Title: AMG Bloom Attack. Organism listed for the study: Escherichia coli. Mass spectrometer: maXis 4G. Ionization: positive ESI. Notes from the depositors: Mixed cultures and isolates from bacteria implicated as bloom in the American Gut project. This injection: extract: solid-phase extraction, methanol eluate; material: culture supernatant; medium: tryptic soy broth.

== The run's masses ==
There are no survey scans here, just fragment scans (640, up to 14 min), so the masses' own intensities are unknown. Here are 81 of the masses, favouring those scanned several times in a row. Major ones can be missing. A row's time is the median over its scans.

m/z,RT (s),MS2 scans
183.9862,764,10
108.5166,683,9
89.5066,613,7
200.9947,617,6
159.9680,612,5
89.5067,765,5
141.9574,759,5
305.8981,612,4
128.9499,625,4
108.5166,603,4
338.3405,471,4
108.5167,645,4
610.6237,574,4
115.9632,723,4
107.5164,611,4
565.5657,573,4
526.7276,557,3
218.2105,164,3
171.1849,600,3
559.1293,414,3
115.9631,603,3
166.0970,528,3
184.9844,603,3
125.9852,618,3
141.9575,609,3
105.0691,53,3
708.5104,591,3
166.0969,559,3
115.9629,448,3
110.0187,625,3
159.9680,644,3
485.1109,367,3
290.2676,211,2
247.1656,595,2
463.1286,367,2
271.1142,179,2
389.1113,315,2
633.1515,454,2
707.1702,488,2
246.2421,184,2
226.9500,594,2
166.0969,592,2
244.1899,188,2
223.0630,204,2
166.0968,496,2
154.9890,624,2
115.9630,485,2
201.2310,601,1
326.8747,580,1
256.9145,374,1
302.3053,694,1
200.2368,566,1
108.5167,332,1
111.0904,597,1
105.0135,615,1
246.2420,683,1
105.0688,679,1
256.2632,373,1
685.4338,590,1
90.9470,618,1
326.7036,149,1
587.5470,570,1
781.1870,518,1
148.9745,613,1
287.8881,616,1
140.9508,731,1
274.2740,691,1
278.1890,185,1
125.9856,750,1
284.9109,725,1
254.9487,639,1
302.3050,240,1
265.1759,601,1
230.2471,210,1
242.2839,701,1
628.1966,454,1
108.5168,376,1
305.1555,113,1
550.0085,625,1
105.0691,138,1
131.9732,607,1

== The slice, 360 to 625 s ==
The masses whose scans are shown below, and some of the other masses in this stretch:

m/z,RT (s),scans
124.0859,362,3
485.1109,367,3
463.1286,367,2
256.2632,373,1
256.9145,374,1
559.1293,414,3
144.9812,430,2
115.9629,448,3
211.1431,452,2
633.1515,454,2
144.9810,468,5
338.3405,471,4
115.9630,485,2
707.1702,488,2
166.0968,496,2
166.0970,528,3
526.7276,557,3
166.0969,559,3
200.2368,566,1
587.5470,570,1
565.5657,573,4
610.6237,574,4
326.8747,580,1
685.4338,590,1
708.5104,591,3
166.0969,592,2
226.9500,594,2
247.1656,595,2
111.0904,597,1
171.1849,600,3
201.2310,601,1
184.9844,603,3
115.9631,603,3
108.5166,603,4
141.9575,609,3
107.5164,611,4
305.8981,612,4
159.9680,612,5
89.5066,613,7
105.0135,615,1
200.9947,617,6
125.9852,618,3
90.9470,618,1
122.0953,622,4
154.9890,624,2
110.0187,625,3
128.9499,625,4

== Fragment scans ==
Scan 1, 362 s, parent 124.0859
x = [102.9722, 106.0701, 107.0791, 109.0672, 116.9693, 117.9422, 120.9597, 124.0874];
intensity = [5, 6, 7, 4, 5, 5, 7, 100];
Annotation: Ion formula C6H10N3+; adduct and structure open. A better scan would help confirm this.

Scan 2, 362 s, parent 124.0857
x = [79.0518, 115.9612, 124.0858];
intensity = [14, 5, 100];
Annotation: Ion formula C6H10N3+; adduct and structure open. A better scan would help confirm this.

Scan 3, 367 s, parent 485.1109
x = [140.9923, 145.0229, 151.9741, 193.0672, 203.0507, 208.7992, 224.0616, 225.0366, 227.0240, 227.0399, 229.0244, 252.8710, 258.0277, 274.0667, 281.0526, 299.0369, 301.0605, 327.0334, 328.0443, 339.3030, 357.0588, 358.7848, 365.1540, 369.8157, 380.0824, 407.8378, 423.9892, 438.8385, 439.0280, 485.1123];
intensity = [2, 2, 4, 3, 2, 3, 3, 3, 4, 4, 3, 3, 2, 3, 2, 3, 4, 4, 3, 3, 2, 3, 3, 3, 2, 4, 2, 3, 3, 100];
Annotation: Ion formula C23H21F3N2NaO3S+; adduct and structure open. Another ion of the same compound would help confirm this.
Fragment ions:
328.0443 C17H11FNO3S+
485.1123 C23H21F3N2NaO3S+ (precursor)

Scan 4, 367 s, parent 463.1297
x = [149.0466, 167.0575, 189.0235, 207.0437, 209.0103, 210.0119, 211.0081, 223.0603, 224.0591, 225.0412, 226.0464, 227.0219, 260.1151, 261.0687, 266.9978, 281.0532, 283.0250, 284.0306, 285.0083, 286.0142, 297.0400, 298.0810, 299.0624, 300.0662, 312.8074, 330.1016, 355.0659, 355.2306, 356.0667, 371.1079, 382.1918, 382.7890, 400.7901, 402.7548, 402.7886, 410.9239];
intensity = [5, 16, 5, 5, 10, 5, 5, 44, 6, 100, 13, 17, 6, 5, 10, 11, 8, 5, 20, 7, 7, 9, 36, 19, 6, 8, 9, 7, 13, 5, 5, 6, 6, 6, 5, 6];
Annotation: Formula: undetermined. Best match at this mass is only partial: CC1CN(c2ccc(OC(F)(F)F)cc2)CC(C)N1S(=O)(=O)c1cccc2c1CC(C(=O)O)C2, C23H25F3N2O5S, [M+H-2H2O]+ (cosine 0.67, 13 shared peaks).

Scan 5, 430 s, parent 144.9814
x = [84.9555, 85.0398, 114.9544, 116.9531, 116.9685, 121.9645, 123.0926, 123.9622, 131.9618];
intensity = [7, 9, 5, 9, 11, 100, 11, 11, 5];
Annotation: Best ion formula, uncertain: C2H7ClO3P+. A better scan would help confirm this. Much of the strong signal is not assigned to this ion.

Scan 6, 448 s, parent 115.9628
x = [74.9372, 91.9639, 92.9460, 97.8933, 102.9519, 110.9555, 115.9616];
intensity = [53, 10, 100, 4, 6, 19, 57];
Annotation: Reads as inorganic or metal-containing ion.

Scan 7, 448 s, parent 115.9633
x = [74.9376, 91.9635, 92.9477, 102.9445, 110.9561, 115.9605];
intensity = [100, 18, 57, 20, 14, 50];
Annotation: Reads as inorganic or metal-containing ion. A better scan would help confirm this.

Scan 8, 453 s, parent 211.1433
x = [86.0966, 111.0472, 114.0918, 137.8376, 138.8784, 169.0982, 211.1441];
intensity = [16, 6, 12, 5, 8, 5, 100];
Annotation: Ion C11H19N2O2+, likely [M+H]+ of C11H18N2O2; structure open. A better scan would help confirm this.
Structure candidates for C11H18N2O2 [M+H]+, most likely first:
Cyclo(proline-leucine), CC(C)CC1NC(=O)C2CCCN2C1=O: 28%
none of these: 72%
Fragment ions:
86.0966 C5H12N+
114.0918 C6H12NO+ (C5H7NO lost)
169.0982 C8H13N2O2+ (C3H6 lost)
211.1441 C11H19N2O2+ (precursor)

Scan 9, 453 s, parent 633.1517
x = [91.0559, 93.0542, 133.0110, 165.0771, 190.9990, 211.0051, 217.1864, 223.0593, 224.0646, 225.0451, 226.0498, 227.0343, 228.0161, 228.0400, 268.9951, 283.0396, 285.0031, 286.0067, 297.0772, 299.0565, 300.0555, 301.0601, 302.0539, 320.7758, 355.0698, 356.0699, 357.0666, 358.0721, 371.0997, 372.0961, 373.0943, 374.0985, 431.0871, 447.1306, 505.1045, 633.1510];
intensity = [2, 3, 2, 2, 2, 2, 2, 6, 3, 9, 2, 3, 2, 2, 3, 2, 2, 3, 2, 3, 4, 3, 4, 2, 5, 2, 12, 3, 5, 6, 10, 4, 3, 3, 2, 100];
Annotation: Formula: undetermined. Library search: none.

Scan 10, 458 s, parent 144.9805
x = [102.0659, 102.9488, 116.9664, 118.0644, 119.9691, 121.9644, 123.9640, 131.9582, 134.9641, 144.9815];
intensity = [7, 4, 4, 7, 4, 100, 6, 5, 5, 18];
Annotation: Best ion formula, uncertain: C2H7ClO3P+. A better scan would help confirm this. Much of the strong signal is not assigned to this ion.

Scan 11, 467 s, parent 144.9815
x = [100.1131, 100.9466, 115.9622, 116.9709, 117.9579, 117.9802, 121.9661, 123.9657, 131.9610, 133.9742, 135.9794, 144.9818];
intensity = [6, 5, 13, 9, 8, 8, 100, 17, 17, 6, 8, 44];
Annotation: Reads as inorganic or metal-containing ion.

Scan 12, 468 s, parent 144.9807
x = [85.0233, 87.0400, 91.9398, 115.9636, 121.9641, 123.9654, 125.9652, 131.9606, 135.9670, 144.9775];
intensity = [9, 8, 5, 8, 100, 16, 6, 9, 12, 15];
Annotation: Best ion formula, uncertain: C2H7ClO3P+. A better scan would help confirm this. Much of the strong signal is not assigned to this ion.

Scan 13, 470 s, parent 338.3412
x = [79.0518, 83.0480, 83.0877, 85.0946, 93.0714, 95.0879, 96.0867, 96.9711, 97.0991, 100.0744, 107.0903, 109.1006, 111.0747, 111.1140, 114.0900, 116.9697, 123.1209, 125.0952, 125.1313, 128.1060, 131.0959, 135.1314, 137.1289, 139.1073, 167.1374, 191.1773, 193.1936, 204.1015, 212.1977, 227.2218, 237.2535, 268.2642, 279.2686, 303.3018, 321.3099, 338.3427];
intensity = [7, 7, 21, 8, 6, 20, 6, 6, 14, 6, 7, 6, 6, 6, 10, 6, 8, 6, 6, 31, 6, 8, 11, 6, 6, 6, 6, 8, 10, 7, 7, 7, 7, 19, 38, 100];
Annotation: Ion formula C22H44NO+; adduct and structure open.

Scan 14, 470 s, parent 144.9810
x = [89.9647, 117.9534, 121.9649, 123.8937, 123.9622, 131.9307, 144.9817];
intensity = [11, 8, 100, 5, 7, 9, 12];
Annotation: Best ion formula, uncertain: C2H7ClO3P+. A better scan would help confirm this. Much of the strong signal is not assigned to this ion.

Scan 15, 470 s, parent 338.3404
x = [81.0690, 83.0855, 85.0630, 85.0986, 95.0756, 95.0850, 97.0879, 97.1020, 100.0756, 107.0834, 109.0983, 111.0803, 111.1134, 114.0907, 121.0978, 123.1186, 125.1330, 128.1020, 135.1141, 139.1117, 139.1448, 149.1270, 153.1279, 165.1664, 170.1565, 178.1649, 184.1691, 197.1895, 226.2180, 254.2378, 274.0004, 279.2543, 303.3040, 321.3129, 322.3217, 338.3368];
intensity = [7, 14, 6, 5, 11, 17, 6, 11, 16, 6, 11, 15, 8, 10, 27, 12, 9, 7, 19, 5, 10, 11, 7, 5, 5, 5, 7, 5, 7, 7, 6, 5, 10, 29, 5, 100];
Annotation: Precursor loses NH3 to 321.3129, H2O + NH3 to 303.3040. Formula: undetermined. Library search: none.

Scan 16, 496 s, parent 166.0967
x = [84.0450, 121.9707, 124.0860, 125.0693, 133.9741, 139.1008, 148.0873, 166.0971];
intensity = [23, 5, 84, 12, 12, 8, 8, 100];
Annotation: Ion C8H12N3O+, likely [M+H]+ of C8H11N3O; structure open.
Structure candidates for C8H11N3O [M+H]+, most likely first:
CC(=O)Nc1cnc(C)nc1C (in silico): 7%
N-(2,5-dimethylpyrimidin-4-yl)acetamide, CC(=O)Nc1nc(C)ncc1C (in silico): 7%
N-(4,6-dimethylpyrimidin-2-yl)acetamide, CC(=O)Nc1nc(C)cc(C)n1: 6%
1-(4,6-dimethyl-1,3,5-triazin-2-yl)propan-2-one, CC(=O)Cc1nc(C)nc(C)n1: 6%
N-(2,6-dimethylpyrimidin-4-yl)acetamide, CC(=O)Nc1cc(C)nc(C)n1 (in silico): 3%
none of these: 71%
Fragment ions:
84.0450 C4H6NO+ (C4H6N2 lost)
124.0860 C6H10N3+ (C2H2O lost)
125.0693 C6H9N2O+ (C2H3N lost)
148.0873 C8H10N3+ (H2O lost)
166.0971 C8H12N3O+ (precursor)

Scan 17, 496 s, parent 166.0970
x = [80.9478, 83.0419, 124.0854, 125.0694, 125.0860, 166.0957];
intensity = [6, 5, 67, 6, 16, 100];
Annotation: Ion C8H12N3O+, likely [M+H]+ of C8H11N3O; structure open. Class: Organonitrogen compounds.
Structure candidates for C8H11N3O [M+H]+, most likely first:
N-(4,6-dimethylpyrimidin-2-yl)acetamide, CC(=O)Nc1nc(C)cc(C)n1: 5%
N-(2,5-dimethylpyrimidin-4-yl)acetamide, CC(=O)Nc1nc(C)ncc1C (in silico): 5%
none of these: 90%
Fragment ions:
124.0854 C6H10N3+ (C2H2O lost)
125.0694 C6H9N2O+ (C2H3N lost)
166.0957 C8H12N3O+ (precursor)

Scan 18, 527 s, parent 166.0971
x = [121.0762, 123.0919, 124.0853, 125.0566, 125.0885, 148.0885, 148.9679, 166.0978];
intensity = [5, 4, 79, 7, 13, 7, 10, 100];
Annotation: Ion C8H12N3O+, likely [M+H]+ of C8H11N3O; structure open. Class: Organonitrogen compounds.
Structure candidates for C8H11N3O [M+H]+, most likely first:
N-(4,6-dimethylpyrimidin-2-yl)acetamide, CC(=O)Nc1nc(C)cc(C)n1: 5%
N-(2,5-dimethylpyrimidin-4-yl)acetamide, CC(=O)Nc1nc(C)ncc1C (in silico): 5%
none of these: 90%
Fragment ions:
121.0762 C7H9N2+ (CH3NO lost)
123.0919 C7H11N2+ (HNCO lost)
124.0853 C6H10N3+ (C2H2O lost)
166.0978 C8H12N3O+ (precursor)

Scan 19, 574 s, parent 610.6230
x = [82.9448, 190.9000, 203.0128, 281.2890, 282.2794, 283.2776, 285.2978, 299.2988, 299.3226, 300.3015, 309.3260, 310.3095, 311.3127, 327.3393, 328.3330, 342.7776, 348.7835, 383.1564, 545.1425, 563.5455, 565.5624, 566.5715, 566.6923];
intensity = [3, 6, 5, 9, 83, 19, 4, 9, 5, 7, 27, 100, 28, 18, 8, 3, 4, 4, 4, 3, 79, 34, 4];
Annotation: Ion formula C38H80N3O2+; adduct and structure open. Another ion of the same compound would help confirm this.
Fragment ions:
282.2794 C18H36NO+
300.3015 C17H38N3O+
309.3260 C20H41N2+
310.3095 C20H40NO+
327.3393 C20H43N2O+
328.3330 C19H42N3O+
565.5624 C36H73N2O2+ (C2H7N lost)

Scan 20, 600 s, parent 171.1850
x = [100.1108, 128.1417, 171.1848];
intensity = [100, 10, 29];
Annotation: Ion C10H23N2+, likely [M+H]+ of C10H22N2; structure open.
Fragment ions:
100.1108 C6H14N+ (C4H9N lost)
128.1417 C8H18N+ (C2H5N lost)
171.1848 C10H23N2+ (precursor)

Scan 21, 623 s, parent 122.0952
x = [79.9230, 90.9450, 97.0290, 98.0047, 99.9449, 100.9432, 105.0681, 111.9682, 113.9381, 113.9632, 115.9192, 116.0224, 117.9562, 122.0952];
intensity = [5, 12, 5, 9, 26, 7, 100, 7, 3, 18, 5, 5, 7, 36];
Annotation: Ion formula C8H12N+; adduct and structure open. Class: Benzene and substituted derivatives.
Fragment ions:
105.0681 C8H9+ (NH3 lost)
122.0952 C8H12N+ (precursor)

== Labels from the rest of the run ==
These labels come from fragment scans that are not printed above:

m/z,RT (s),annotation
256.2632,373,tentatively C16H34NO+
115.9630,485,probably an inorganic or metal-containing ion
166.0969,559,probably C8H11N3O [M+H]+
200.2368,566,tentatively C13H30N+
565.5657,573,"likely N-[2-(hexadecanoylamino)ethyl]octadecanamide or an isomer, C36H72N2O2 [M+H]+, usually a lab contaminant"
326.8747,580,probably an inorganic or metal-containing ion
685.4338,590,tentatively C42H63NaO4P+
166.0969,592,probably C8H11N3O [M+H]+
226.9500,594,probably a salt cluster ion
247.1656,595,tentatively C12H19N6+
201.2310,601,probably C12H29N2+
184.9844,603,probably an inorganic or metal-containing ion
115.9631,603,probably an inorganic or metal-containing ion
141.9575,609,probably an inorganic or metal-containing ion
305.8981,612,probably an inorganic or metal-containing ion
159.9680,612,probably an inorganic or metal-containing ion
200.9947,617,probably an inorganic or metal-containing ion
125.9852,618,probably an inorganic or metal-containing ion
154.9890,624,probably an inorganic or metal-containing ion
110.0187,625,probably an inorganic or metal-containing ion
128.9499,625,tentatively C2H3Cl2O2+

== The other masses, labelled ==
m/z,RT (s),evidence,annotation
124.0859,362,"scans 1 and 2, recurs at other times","probably C6H10N3+ (perhaps background, or a peak's tail)"
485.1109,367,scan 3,probably C23H21F3N2NaO3S+
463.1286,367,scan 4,no label
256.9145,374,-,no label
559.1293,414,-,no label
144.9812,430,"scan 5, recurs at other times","tentatively C2H7ClO3P+ (the spectrum may be mixed) (perhaps background, or a peak's tail)"
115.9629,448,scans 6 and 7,probably an inorganic or metal-containing ion
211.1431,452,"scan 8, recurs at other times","probably C11H18N2O2 [M+H]+ (perhaps background, or a peak's tail)"
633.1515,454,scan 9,no label
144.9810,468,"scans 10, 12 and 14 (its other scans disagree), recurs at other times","tentatively C2H7ClO3P+ (the spectrum may be mixed) (perhaps background, or a peak's tail)"
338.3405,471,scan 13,probably C22H44NO+
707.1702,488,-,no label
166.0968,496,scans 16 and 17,probably C8H11N3O [M+H]+
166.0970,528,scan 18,probably C8H11N3O [M+H]+
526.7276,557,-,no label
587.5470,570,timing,"probably [M+Na]+ of the molecule that gives 565.5657 (likely N-[2-(hexadecanoylamino)ethyl]octadecanamide or an isomer), usually a lab contaminant"
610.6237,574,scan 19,probably C38H80N3O2+
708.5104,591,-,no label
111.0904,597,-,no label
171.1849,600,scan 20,probably C10H22N2 [M+H]+
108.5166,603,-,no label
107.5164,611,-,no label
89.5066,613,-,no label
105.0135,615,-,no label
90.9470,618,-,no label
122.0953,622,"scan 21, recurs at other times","C8H12N+ (perhaps background, or a peak's tail)"

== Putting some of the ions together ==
- At 573 s, 2 masses probably come from one molecule, likely N-[2-(hexadecanoylamino)ethyl]octadecanamide or an isomer (C36H72N2O2), usually a lab contaminant: 565.5657 [M+H]+ and 587.5470 [M+Na]+.